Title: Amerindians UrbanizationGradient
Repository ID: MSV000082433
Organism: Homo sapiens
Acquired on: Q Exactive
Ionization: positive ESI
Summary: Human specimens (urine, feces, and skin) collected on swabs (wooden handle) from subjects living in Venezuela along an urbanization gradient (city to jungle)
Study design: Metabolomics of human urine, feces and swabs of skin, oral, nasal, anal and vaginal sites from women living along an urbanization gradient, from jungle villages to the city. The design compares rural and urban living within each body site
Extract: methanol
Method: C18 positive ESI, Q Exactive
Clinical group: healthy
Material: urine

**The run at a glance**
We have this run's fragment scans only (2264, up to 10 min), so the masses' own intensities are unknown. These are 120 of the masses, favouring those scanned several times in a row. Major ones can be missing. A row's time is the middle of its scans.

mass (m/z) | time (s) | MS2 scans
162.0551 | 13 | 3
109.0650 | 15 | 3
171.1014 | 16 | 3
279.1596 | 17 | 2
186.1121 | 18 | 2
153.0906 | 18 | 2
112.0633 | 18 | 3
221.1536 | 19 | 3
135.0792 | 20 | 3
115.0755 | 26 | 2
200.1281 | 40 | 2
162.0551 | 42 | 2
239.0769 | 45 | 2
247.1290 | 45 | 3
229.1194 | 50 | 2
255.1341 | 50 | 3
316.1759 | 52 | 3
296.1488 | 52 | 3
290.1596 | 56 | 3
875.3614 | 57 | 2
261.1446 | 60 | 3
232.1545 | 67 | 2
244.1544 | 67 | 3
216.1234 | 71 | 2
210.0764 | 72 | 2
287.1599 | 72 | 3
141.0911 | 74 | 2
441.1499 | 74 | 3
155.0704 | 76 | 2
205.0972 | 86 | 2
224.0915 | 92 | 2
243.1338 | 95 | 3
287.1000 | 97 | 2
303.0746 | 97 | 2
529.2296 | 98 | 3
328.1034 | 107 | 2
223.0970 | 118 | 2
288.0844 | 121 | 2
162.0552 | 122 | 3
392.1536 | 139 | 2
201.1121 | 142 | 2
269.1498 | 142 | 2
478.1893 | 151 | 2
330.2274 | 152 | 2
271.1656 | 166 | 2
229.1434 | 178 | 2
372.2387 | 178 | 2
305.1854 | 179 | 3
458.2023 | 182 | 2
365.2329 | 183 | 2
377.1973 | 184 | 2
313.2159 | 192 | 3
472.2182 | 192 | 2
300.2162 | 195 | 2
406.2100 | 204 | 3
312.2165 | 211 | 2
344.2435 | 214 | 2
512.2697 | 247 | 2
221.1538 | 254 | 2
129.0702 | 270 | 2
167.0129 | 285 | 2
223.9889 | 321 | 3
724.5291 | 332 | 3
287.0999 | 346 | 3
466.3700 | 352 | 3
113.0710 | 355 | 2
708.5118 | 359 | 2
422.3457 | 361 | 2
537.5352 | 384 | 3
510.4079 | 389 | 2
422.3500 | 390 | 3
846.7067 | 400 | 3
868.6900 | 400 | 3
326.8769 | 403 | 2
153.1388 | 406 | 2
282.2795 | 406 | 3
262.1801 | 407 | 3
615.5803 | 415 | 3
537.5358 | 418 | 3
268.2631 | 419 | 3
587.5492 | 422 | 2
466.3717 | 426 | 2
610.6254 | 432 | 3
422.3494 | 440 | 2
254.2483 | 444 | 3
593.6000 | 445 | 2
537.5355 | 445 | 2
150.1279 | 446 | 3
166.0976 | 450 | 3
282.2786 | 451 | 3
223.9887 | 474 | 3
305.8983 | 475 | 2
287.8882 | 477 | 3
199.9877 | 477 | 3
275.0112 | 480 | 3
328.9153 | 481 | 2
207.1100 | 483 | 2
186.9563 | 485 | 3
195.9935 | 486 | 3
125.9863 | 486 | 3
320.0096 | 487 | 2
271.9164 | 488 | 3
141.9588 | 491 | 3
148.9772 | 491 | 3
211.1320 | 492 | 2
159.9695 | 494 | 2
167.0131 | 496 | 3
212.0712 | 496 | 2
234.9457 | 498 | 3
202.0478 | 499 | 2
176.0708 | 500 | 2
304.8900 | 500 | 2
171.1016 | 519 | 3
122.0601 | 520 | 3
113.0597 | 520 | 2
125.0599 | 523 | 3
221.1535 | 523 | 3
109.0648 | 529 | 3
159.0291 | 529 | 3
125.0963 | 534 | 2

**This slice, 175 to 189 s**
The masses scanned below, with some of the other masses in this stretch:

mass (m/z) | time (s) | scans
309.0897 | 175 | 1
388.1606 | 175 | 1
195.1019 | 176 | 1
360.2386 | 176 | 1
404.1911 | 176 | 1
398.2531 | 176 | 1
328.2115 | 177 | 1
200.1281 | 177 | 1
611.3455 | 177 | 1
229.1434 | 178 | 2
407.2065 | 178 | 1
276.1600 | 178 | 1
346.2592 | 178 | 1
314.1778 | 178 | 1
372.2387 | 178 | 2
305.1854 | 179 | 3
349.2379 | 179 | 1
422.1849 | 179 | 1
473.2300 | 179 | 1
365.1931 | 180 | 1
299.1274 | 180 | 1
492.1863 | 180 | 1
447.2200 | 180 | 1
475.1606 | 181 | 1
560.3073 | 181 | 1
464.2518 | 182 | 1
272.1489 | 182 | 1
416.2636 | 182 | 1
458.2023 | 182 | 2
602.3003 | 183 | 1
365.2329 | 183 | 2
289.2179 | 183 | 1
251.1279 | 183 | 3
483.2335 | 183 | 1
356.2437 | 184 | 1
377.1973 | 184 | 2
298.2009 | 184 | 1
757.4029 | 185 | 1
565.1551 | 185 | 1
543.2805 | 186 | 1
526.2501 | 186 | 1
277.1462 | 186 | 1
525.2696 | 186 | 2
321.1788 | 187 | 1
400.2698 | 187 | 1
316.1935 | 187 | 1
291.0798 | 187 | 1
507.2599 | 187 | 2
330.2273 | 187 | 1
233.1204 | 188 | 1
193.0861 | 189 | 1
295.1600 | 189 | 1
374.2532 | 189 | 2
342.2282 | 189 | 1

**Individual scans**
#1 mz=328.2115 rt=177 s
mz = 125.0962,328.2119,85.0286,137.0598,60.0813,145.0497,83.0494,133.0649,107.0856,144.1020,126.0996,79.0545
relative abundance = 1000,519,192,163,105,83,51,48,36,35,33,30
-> Tentative composition C17H30NO5+. Estimated probability 0.66.
Assigned peaks: m/z 60.0813 C3H10N+; m/z 83.0494 C5H7O+; m/z 85.0286 C4H5O2+; m/z 125.0962 C8H13O+; m/z 133.0649 C9H9O+; m/z 137.0598 C8H9O2+; m/z 145.0497 C6H9O4+; m/z 328.2119 precursor

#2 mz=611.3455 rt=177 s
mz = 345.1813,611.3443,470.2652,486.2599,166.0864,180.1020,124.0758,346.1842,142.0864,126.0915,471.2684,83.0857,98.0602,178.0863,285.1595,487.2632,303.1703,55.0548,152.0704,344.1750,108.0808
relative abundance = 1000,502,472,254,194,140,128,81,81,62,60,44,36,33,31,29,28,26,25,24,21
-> Ion C33H47N4O7+, likely [M+H]+ of C33H46N4O7; structure open. Estimated probability 0.88. Class: Tetrapyrroles and derivatives.
Chance of each structure for C33H46N4O7 [M+H]+: CCC1C(C=C2NC(Cc3[nH]c(CC4NC(=O)C(C(C)O)=C4C)c(C)c3CCC(=O)O)=C(CCC(=O)O)C2C)NC(=O)C1C (9%); CCC1C(CC2=NC(Cc3[nH]c(CC4NC(=O)C(CCO)=C4C)c(C)c3CCC(=O)O)C(CCC(=O)O)=C2C)NC(=O)C1C (in silico) (7%); CCC1=C(C)C(Cc2[nH]c(Cc3[nH]c(CC4NC(=O)C(C)C4CCO)c(C)c3CCC(=O)O)c(CCC(=O)O)c2C)NC1=O (in silico) (4%); none of these (80%)
Assigned peaks: m/z 83.0857 C6H11+; m/z 124.0758 C7H10NO+; m/z 126.0915 C7H12NO+; m/z 142.0864 C7H12NO2+; m/z 166.0864 C9H12NO2+; m/z 180.1020 C10H14NO2+; m/z 345.1813 C19H25N2O4+; m/z 470.2652 C26H36N3O5+; m/z 486.2599 C26H36N3O6+; m/z 611.3443 precursor

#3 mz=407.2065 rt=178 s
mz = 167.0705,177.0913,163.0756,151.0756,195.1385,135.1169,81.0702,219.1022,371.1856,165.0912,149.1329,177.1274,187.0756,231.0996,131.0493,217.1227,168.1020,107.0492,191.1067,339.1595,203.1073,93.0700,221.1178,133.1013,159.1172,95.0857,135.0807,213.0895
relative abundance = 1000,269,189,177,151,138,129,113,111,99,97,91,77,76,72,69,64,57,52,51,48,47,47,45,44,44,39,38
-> Tentative composition C20H32NaO7+. A better scan would help confirm this. Estimated probability 0.74.
Assigned peaks: m/z 81.0702 C6H9+; m/z 93.0700 C7H9+; m/z 95.0857 C7H11+; m/z 107.0492 C7H7O+; m/z 131.0493 C9H7O+; m/z 133.1013 C10H13+; m/z 135.1169 C10H15+; m/z 149.1329 C11H17+; m/z 151.0756 C9H11O2+; m/z 159.1172 C12H15+; m/z 163.0756 C10H11O2+; m/z 165.0912 C10H13O2+; m/z 167.0705 C9H11O3+; m/z 177.0913 C11H13O2+; m/z 177.1274 C12H17O+; m/z 187.0756 C12H11O2+; m/z 191.1067 C12H15O2+; m/z 195.1385 C12H19O2+; m/z 203.1073 C13H15O2+; m/z 217.1227 C14H17O2+; m/z 219.1022 C13H15O3+; m/z 221.1178 C13H17O3+; m/z 231.0996 C12H16NaO3+

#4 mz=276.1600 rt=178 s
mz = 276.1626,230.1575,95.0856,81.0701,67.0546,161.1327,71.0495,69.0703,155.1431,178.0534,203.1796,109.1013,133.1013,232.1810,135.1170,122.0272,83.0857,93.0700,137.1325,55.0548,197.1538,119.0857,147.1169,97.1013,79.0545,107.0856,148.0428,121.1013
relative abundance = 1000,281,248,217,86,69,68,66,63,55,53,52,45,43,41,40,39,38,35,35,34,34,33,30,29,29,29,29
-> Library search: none. No confident formula. Precursor loses C5H7NO3 to 147.1169. Fragments with one fitting formula: 161.1327 C12H17+, 147.1169 C11H15+, 137.1325 C10H17+, 135.1170 C10H15+, 133.1013 C10H13+, 121.1013 C9H13+, 119.0857 C9H11+, 109.1013 C8H13+, 107.0856 C8H11+, 97.1013 C7H13+, 95.0856 C7H11+, 93.0700 C7H9+, 83.0857 C6H11+, 81.0701 C6H9+, 79.0545 C6H7+, 71.0495 C4H7O+, 69.0703 C5H9+, 67.0546 C5H7+, 55.0548 C4H7+.

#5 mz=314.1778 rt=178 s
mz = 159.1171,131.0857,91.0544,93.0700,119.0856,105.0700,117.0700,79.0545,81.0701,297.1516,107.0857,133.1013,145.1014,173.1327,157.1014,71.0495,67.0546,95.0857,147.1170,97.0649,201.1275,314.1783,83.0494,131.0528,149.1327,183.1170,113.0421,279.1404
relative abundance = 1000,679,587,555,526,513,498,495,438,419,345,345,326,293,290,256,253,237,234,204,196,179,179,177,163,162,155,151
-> Tentative composition C16H28NO3S+. A better scan would help confirm this. Estimated probability 0.62.
Assigned peaks: m/z 67.0546 C5H7+; m/z 71.0495 C4H7O+; m/z 79.0545 C6H7+; m/z 81.0701 C6H9+; m/z 83.0494 C5H7O+; m/z 91.0544 C7H7+; m/z 93.0700 C7H9+; m/z 95.0857 C7H11+; m/z 97.0649 C6H9O+; m/z 105.0700 C8H9+; m/z 107.0857 C8H11+; m/z 113.0421 C6H9S+; m/z 117.0700 C9H9+; m/z 119.0856 C9H11+; m/z 131.0528 C6H11OS+; m/z 131.0857 C10H11+; m/z 133.1013 C10H13+; m/z 145.1014 C11H13+; m/z 147.1170 C11H15+; m/z 149.1327 C11H17+; m/z 157.1014 C12H13+; m/z 159.1171 C12H15+; m/z 173.1327 C13H17+; m/z 183.1170 C14H15+; m/z 201.1275 C14H17O+; m/z 279.1404 C16H23O2S+ loss of H2O + NH3; m/z 297.1516 C16H25O3S+ loss of NH3; m/z 314.1783 precursor

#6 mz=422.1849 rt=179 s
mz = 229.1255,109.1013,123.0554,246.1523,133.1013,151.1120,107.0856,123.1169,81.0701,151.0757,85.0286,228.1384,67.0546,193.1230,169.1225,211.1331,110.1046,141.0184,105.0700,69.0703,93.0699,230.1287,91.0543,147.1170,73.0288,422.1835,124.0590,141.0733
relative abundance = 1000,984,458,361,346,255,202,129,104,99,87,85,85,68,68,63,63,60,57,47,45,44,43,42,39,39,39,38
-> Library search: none. No confident formula. Precursor loses C6H8O6 to 246.1523. Fragments with one fitting formula: 133.1013 C10H13+, 123.1169 C9H15+, 109.1013 C8H13+, 107.0856 C8H11+, 105.0700 C8H9+, 85.0286 C4H5O2+, 81.0701 C6H9+, 67.0546 C5H7+.

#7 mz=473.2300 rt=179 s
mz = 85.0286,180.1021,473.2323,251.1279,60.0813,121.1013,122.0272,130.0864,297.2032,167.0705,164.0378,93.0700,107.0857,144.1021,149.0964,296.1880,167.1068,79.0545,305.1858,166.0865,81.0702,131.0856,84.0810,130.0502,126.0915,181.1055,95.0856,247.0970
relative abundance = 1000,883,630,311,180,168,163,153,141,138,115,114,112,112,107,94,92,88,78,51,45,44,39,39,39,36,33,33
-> Tentative composition C22H37N2O7S+. Estimated probability 0.78.
Chance of each structure for C22H36N2O7S [M+H]+: CCC=CCC=CC(CC(=O)OC(CC(=O)[O-])C[N+](C)(C)C)SCC(NC(C)=O)C(=O)O (in silico) (13%); none of these (87%)
Assigned peaks: m/z 60.0813 C3H10N+; m/z 79.0545 C6H7+; m/z 81.0702 C6H9+; m/z 85.0286 C4H5O2+; m/z 93.0700 C7H9+; m/z 107.0857 C8H11+; m/z 121.1013 C9H13+; m/z 122.0272 C3H8NO2S+; m/z 130.0864 C6H12NO2+; m/z 131.0856 C10H11+; m/z 144.1021 C7H14NO2+; m/z 149.0964 C10H13O+; m/z 164.0378 C5H10NO3S+; m/z 166.0865 C9H12NO2+; m/z 167.0705 C9H11O3+; m/z 167.1068 C10H15O2+; m/z 180.1021 C10H14NO2+; m/z 251.1279 C14H19O4+; m/z 296.1880 C13H30NO4S+; m/z 297.2032 C12H29N2O6+; m/z 305.1858 C17H25N2O3+; m/z 473.2323 precursor

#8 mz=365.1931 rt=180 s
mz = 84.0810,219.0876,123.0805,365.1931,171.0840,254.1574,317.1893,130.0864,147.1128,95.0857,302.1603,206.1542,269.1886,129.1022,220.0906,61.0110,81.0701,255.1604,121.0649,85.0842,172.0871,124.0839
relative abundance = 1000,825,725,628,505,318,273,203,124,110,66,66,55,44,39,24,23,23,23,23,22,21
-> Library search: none. Formula candidates: C16H33N2O3S2+ 0.76; C16H25N6O4+ 0.09. If right, neutral C16H32N2O3S2, [M+H]+. If C16H33N2O3S2+: fragments: 317.1893 C15H29N2O3S+, 302.1603 C15H28NOS2+, 254.1574 C14H24NOS+, 219.0876 C10H19OS2+, 206.1542 C13H20NO+, 171.0840 C9H15OS+, 147.1128 C6H15N2O2+, 130.0864 C6H12NO2+, 129.1022 C6H13N2O+, 123.0805 C8H11O+, 95.0857 C7H11+, 84.0810 C5H10N+. Precursor loses CH4S to 317.1893.

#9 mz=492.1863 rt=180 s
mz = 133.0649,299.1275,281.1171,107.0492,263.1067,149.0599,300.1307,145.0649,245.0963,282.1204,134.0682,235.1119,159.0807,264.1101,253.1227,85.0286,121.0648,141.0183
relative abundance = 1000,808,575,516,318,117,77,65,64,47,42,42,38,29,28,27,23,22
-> [M+NH4]+ of C24H26O10; a weak lead is Enterolactone 3''-glucuronide, O=C1OCC(Cc2cccc(OC3OC(C(=O)O)C(O)C(O)C3O)c2)C1Cc1cccc(O)c1 or something close to it. Estimated probability 0.52. Class: Lignan glycosides.
Chance of each structure for C24H26O10 [M+NH4]+: Enterolactone 3''-glucuronide, O=C1OCC(Cc2cccc(OC3OC(C(=O)O)C(O)C(O)C3O)c2)C1Cc1cccc(O)c1 (26%); Enterolactone 3'-glucuronide, O=C1OCC(Cc2cccc(O)c2)C1Cc1cccc(OC2OC(C(=O)O)C(O)C(O)C2O)c1 (24%); none of these (50%)
Assigned peaks: m/z 107.0492 C7H7O+; m/z 133.0649 C9H9O+; m/z 145.0649 C10H9O+; m/z 149.0599 C9H9O2+; m/z 235.1119 C17H15O+; m/z 245.0963 C18H13O+; m/z 263.1067 C18H15O2+; m/z 281.1171 C18H17O3+; m/z 299.1275 C18H19O4+

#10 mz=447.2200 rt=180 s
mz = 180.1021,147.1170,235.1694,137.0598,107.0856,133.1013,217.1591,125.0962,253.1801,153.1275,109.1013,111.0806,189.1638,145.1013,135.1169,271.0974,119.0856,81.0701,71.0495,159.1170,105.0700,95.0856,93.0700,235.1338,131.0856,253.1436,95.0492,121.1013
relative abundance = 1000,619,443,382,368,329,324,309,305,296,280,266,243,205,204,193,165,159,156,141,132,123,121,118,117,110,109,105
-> Ion C21H35O10+, likely [M+H]+ of C21H34O10; structure open. Estimated probability 0.77.
Assigned peaks: m/z 71.0495 C4H7O+; m/z 81.0701 C6H9+; m/z 93.0700 C7H9+; m/z 95.0492 C6H7O+; m/z 95.0856 C7H11+; m/z 105.0700 C8H9+; m/z 107.0856 C8H11+; m/z 109.1013 C8H13+; m/z 111.0806 C7H11O+; m/z 119.0856 C9H11+; m/z 121.1013 C9H13+; m/z 125.0962 C8H13O+; m/z 131.0856 C10H11+; m/z 133.1013 C10H13+; m/z 135.1169 C10H15+; m/z 137.0598 C8H9O2+; m/z 145.1013 C11H13+; m/z 147.1170 C11H15+; m/z 153.1275 C10H17O+; m/z 159.1170 C12H15+; m/z 189.1638 C14H21+; m/z 217.1591 C15H21O+; m/z 235.1338 C14H19O3+; m/z 235.1694 C15H23O2+; m/z 253.1436 C14H21O4+; m/z 253.1801 C15H25O3+

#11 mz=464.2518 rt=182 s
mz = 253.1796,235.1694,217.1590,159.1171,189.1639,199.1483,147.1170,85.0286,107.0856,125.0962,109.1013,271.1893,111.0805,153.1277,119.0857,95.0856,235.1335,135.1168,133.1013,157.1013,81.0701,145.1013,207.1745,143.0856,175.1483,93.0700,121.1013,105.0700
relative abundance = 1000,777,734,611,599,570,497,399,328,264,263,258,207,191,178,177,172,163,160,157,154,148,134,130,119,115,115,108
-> Ion C21H38NO10+, likely [M+NH4]+ of C21H34O10; structure open. A better scan would help confirm this. Estimated probability 0.81.
Assigned peaks: m/z 81.0701 C6H9+; m/z 85.0286 C4H5O2+; m/z 93.0700 C7H9+; m/z 95.0856 C7H11+; m/z 105.0700 C8H9+; m/z 107.0856 C8H11+; m/z 109.1013 C8H13+; m/z 111.0805 C7H11O+; m/z 119.0857 C9H11+; m/z 121.1013 C9H13+; m/z 125.0962 C8H13O+; m/z 133.1013 C10H13+; m/z 135.1168 C10H15+; m/z 143.0856 C11H11+; m/z 145.1013 C11H13+; m/z 147.1170 C11H15+; m/z 153.1277 C10H17O+; m/z 157.1013 C12H13+; m/z 159.1171 C12H15+; m/z 175.1483 C13H19+; m/z 189.1639 C14H21+; m/z 199.1483 C15H19+; m/z 207.1745 C14H23O+; m/z 217.1590 C15H21O+; m/z 235.1335 C14H19O3+; m/z 235.1694 C15H23O2+; m/z 253.1796 C15H25O3+; m/z 271.1893 C15H27O4+

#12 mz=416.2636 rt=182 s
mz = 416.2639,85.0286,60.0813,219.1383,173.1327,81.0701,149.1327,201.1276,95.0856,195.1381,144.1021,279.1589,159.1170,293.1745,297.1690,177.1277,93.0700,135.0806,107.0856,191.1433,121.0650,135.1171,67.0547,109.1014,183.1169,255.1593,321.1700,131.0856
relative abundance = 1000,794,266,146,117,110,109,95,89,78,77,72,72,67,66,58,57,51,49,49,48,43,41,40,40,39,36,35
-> Ion C21H38NO7+, likely [M+H]+ of C21H37NO7; structure open. Estimated probability 0.98. Class: Fatty Acyls.
Assigned peaks: m/z 60.0813 C3H10N+; m/z 67.0547 C5H7+; m/z 81.0701 C6H9+; m/z 85.0286 C4H5O2+; m/z 93.0700 C7H9+; m/z 95.0856 C7H11+; m/z 107.0856 C8H11+; m/z 109.1014 C8H13+; m/z 121.0650 C8H9O+; m/z 131.0856 C10H11+; m/z 135.0806 C9H11O+; m/z 135.1171 C10H15+; m/z 144.1021 C7H14NO2+; m/z 149.1327 C11H17+; m/z 159.1170 C12H15+; m/z 173.1327 C13H17+; m/z 177.1277 C12H17O+; m/z 183.1169 C14H15+; m/z 191.1433 C13H19O+; m/z 195.1381 C12H19O2+; m/z 201.1276 C14H17O+; m/z 219.1383 C14H19O2+; m/z 255.1593 C14H23O4+; m/z 297.1690 C16H25O5+; m/z 321.1700 C18H25O5+; m/z 416.2639 precursor

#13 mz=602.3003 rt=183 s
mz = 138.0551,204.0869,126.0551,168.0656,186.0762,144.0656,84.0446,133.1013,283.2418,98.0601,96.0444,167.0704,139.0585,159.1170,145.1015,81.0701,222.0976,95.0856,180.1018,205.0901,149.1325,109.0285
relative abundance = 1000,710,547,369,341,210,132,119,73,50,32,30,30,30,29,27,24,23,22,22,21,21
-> Tentative composition C29H48NO10S+. Estimated probability 0.61.
Assigned peaks: m/z 84.0446 C4H6NO+; m/z 98.0601 C5H8NO+; m/z 126.0551 C6H8NO2+; m/z 133.1013 C10H13+; m/z 138.0551 C7H8NO2+; m/z 144.0656 C6H10NO3+; m/z 168.0656 C8H10NO3+; m/z 186.0762 C8H12NO4+; m/z 204.0869 C8H14NO5+; m/z 283.2418 C21H31+

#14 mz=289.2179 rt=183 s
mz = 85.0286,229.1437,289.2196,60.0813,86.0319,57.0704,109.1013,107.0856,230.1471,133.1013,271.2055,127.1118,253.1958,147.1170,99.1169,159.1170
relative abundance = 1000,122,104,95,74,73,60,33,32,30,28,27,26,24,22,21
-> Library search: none. Formula candidates: C19H29O2+ 0.47. Fragments with one fitting formula: 109.1013 C8H13+, 85.0286 C4H5O2+, 60.0813 C3H10N+, 57.0704 C4H9+. Often a marker: 85.0286 (the acylcarnitine marker); isomers are possible.

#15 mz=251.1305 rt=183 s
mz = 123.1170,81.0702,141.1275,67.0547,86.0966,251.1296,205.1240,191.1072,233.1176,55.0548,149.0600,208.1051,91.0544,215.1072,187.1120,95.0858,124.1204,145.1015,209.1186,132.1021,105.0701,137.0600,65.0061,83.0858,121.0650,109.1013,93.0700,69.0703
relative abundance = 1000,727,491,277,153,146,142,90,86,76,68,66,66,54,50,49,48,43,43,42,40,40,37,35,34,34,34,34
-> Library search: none. No confident formula. Precursor loses CH2O2 to 205.1240. Fragments with one fitting formula: 123.1170 C9H15+, 91.0544 C7H7+, 86.0966 C5H12N+, 81.0702 C6H9+, 67.0547 C5H7+, 55.0548 C4H7+. Often a marker: 86.0966 (leucine or isoleucine immonium); isomers are possible.

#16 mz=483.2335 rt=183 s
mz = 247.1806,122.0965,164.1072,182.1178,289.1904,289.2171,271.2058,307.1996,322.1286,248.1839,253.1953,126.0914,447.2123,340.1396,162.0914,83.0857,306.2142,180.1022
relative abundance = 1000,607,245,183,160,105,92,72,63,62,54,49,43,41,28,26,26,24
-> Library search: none. Formula candidates: C23H35N2O9+ 0.55. If right, neutral C23H34N2O9, [M+H]+. If C23H35N2O9+: fragment formulas: 447.2123 C23H31N2O7+, 340.1396 C16H22NO7+, 322.1286 C16H20NO6+, 289.2171 C19H29O2+, 289.1904 C17H25N2O2+, 271.2058 C19H27O+, 253.1953 C19H25+, 247.1806 C15H23N2O+, 182.1178 C10H16NO2+, 164.1072 C10H14NO+, 126.0914 C7H12NO+, 122.0965 C8H12N+.

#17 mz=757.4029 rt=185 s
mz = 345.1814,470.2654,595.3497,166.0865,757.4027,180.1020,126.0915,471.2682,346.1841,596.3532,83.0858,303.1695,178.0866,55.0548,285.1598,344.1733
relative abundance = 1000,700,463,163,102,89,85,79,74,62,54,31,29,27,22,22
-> Tentative composition C39H57N4O11+. Estimated probability 0.51.
Assigned peaks: m/z 83.0858 C6H11+; m/z 126.0915 C7H12NO+; m/z 166.0865 C9H12NO2+; m/z 180.1020 C10H14NO2+; m/z 345.1814 C19H25N2O4+; m/z 470.2654 C26H36N3O5+; m/z 595.3497 C33H47N4O6+; m/z 757.4027 precursor

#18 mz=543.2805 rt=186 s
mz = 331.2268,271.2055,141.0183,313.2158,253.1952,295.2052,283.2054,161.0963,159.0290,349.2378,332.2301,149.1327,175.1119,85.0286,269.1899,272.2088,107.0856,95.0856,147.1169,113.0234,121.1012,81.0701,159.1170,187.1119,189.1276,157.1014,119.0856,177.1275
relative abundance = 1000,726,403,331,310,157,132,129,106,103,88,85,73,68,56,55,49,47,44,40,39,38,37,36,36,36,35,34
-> Ion C27H43O11+, likely [M+H]+ of C27H42O11; structure open. Estimated probability 0.94. Class: Steroids and steroid derivatives.
Chance of each structure for C27H42O11 [M+H]+: CC12CCC(OC3OC(C(=O)O)C(O)C(O)C3O)CC1CCC1C2C(=O)CC2(C)C1CCC2(O)C(O)CO (16%); Cortolone-3-glucuronide, CC12CC(OC3OC(C(=O)O)C(O)C(O)C3O)CCC1CCC1C2C(=O)CC2(C)C1CCC2(O)C(O)CO (7%); CC12CCC(O)CC1CCC1C2C(O)CC2(C)C1CCC2(O)C(=O)COC1OC(C(=O)O)C(O)C(O)C1O (4%); none of these (73%)
Assigned peaks: m/z 85.0286 C4H5O2+; m/z 95.0856 C7H11+; m/z 107.0856 C8H11+; m/z 141.0183 C6H5O4+; m/z 147.1169 C11H15+; m/z 149.1327 C11H17+; m/z 159.0290 C6H7O5+; m/z 161.0963 C11H13O+; m/z 175.1119 C12H15O+; m/z 253.1952 C19H25+; m/z 269.1899 C19H25O+; m/z 271.2055 C19H27O+; m/z 283.2054 C20H27O+; m/z 295.2052 C21H27O+; m/z 313.2158 C21H29O2+; m/z 331.2268 C21H31O3+; m/z 349.2378 C21H33O4+

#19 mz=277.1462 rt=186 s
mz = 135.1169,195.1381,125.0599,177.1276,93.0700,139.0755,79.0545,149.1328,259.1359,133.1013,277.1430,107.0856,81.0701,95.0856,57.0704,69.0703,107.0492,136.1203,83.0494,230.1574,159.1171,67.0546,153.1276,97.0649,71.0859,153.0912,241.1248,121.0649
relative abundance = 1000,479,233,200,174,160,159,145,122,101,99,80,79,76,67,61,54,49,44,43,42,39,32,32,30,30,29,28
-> Tentative composition C16H21O4+. Estimated probability 0.79.
Assigned peaks: m/z 57.0704 C4H9+; m/z 69.0703 C5H9+; m/z 79.0545 C6H7+; m/z 81.0701 C6H9+; m/z 83.0494 C5H7O+; m/z 93.0700 C7H9+; m/z 95.0856 C7H11+; m/z 107.0492 C7H7O+; m/z 107.0856 C8H11+; m/z 125.0599 C7H9O2+; m/z 133.1013 C10H13+; m/z 135.1169 C10H15+; m/z 139.0755 C8H11O2+; m/z 149.1328 C11H17+; m/z 159.1171 C12H15+; m/z 177.1276 C12H17O+; m/z 195.1381 C12H19O2+ loss of C4H2O2; m/z 277.1430 precursor

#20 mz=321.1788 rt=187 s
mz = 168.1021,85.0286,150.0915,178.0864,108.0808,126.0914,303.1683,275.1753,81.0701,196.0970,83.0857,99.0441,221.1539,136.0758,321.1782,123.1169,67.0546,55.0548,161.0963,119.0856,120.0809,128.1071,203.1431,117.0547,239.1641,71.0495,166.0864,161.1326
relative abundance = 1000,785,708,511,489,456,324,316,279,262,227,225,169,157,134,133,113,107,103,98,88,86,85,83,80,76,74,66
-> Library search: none. Formula candidates: C15H26N2NaO4+ 0.18. Precursor loses H2O to 303.1683. Fragments with one fitting formula: 161.1326 C12H17+, 123.1169 C9H15+, 120.0809 C8H10N+, 119.0856 C9H11+, 117.0547 C5H9O3+, 108.0808 C7H10N+, 85.0286 C4H5O2+, 83.0857 C6H11+, 81.0701 C6H9+, 71.0495 C4H7O+, 67.0546 C5H7+, 55.0548 C4H7+.

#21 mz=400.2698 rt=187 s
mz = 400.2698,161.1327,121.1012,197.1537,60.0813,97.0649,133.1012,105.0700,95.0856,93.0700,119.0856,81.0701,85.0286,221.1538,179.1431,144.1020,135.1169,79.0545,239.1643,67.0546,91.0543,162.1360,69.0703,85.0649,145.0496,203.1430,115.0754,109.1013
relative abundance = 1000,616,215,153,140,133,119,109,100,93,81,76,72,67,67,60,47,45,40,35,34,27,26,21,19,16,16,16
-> Tentatively the lipid CAR 14:2;O2 (C21H37NO6, [M+H]+). Estimated probability 0.59.
Assigned peaks: m/z 60.0813 C3H10N+; m/z 67.0546 C5H7+; m/z 69.0703 C5H9+; m/z 79.0545 C6H7+; m/z 81.0701 C6H9+; m/z 85.0286 C4H5O2+; m/z 91.0543 C7H7+; m/z 93.0700 C7H9+; m/z 95.0856 C7H11+; m/z 97.0649 C6H9O+; m/z 105.0700 C8H9+; m/z 119.0856 C9H11+; m/z 121.1012 C9H13+; m/z 133.1012 C10H13+; m/z 135.1169 C10H15+; m/z 144.1020 C7H14NO2+; m/z 161.1327 C12H17+; m/z 179.1431 C12H19O+; m/z 197.1537 C12H21O2+; m/z 221.1538 C14H21O2+; m/z 239.1643 C14H23O3+; m/z 400.2698 precursor

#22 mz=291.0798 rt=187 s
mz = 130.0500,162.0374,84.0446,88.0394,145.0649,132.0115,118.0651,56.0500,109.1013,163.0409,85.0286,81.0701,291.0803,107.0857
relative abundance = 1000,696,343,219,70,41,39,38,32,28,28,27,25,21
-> Ion C14H15N2O3S+, likely [M+H]+ of C14H14N2O3S; structure open. Estimated probability 0.86. Class: Carboxylic acids and derivatives.
Chance of each structure for C14H14N2O3S [M+H]+: 2-acetamido-3-quinolin-4-ylsulfanylpropanoic acid, CC(=O)NC(CSc1ccnc2ccccc12)C(=O)O (11%); 2-acetamido-3-quinolin-2-ylsulfanylpropanoic acid, CC(=O)NC(CSc1ccc2ccccc2n1)C(=O)O (11%); none of these (78%)
Assigned peaks: m/z 84.0446 C4H6NO+; m/z 88.0394 C3H6NO2+; m/z 130.0500 C5H8NO3+; m/z 132.0115 C4H6NO2S+; m/z 145.0649 C10H9O+; m/z 162.0374 C9H8NS+; m/z 291.0803 precursor

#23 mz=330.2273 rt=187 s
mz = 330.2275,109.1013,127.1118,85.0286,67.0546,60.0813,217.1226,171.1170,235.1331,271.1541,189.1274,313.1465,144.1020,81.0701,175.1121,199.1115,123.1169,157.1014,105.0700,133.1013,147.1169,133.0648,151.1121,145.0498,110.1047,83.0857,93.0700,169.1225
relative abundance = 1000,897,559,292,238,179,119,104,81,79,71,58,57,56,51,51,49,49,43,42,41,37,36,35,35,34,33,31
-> Ion C17H32NO5+, likely [M+H]+ of C17H31NO5; structure open. Estimated probability 0.87.
Assigned peaks: m/z 60.0813 C3H10N+; m/z 67.0546 C5H7+; m/z 81.0701 C6H9+; m/z 85.0286 C4H5O2+; m/z 105.0700 C8H9+; m/z 109.1013 C8H13+; m/z 123.1169 C9H15+; m/z 127.1118 C8H15O+; m/z 133.0648 C9H9O+; m/z 133.1013 C10H13+; m/z 144.1020 C7H14NO2+; m/z 147.1169 C11H15+; m/z 157.1014 C12H13+; m/z 171.1170 C13H15+; m/z 175.1121 C12H15O+; m/z 199.1115 C14H15O+; m/z 217.1226 C14H17O2+; m/z 235.1331 C14H19O3+; m/z 271.1541 C14H23O5+ loss of C3H9N; m/z 330.2275 precursor

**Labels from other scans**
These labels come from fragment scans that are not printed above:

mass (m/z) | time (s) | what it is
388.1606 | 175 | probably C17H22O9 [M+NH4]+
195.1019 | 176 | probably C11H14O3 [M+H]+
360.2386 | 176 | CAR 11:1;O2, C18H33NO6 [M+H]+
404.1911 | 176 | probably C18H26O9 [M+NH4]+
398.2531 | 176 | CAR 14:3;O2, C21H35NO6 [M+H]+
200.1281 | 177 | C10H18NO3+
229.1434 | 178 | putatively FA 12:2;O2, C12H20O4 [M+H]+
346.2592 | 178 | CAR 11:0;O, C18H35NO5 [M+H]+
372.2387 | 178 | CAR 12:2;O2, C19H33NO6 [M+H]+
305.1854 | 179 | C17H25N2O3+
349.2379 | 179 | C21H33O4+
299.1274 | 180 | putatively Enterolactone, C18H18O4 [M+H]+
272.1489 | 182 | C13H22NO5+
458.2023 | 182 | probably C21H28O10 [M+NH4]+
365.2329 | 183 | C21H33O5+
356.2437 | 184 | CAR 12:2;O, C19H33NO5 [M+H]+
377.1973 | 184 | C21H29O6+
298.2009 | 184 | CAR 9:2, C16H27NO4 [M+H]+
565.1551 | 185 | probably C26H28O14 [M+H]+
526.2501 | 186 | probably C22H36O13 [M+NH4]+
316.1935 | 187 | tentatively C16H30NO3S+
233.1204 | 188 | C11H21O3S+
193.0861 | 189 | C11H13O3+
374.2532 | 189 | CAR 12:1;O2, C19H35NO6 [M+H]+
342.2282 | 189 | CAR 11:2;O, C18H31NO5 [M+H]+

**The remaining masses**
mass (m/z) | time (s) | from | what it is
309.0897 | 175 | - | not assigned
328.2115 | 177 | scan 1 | tentatively C17H30NO5+
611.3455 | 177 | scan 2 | probably C33H46N4O7 [M+H]+
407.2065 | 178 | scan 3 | tentatively C20H32NaO7+
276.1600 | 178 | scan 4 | not assigned
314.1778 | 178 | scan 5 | tentatively C16H28NO3S+
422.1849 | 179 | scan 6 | not assigned
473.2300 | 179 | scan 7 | tentatively C22H37N2O7S+
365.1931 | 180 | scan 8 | not assigned
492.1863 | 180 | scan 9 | tentatively Enterolactone 3''-glucuronide or an isomer, C24H26O10 [M+NH4]+
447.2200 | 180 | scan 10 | probably C21H34O10 [M+H]+
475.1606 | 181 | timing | probably [M+H]+ of the molecule that gives 492.1863 (tentatively Enterolactone 3''-glucuronide or an isomer)
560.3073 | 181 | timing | probably [M+NH4]+ of the molecule that gives 543.2805 (C27H42O11)
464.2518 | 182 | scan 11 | probably C21H34O10 [M+NH4]+
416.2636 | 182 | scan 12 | probably C21H37NO7 [M+H]+
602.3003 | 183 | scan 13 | tentatively C29H48NO10S+
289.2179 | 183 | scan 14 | not assigned
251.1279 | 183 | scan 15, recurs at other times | not assigned (perhaps background, or a peak's tail)
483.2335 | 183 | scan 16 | not assigned
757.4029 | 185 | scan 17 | tentatively C39H57N4O11+
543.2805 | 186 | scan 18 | probably C27H42O11 [M+H]+
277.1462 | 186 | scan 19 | tentatively C16H21O4+
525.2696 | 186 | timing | probably [M+H-H2O]+ of the molecule that gives 543.2805 (C27H42O11)
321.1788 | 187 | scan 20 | not assigned
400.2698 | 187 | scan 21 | tentatively CAR 14:2;O2, C21H37NO6 [M+H]+
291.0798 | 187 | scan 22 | probably C14H14N2O3S [M+H]+
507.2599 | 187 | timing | probably [M+H-2H2O]+ of the molecule that gives 543.2805 (C27H42O11)
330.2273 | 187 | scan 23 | probably C17H31NO5 [M+H]+
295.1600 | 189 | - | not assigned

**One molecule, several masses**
- At 180 s, 2 masses probably come from one molecule, tentatively Enterolactone 3''-glucuronide or an isomer (C24H26O10): 492.1863 [M+NH4]+ and 475.1606 [M+H]+.
- At 186 s, 4 masses probably come from one molecule, C27H42O11: 543.2805 [M+H]+, 560.3073 [M+NH4]+, 525.2696 [M+H-H2O]+ and 507.2599 [M+H-2H2O]+.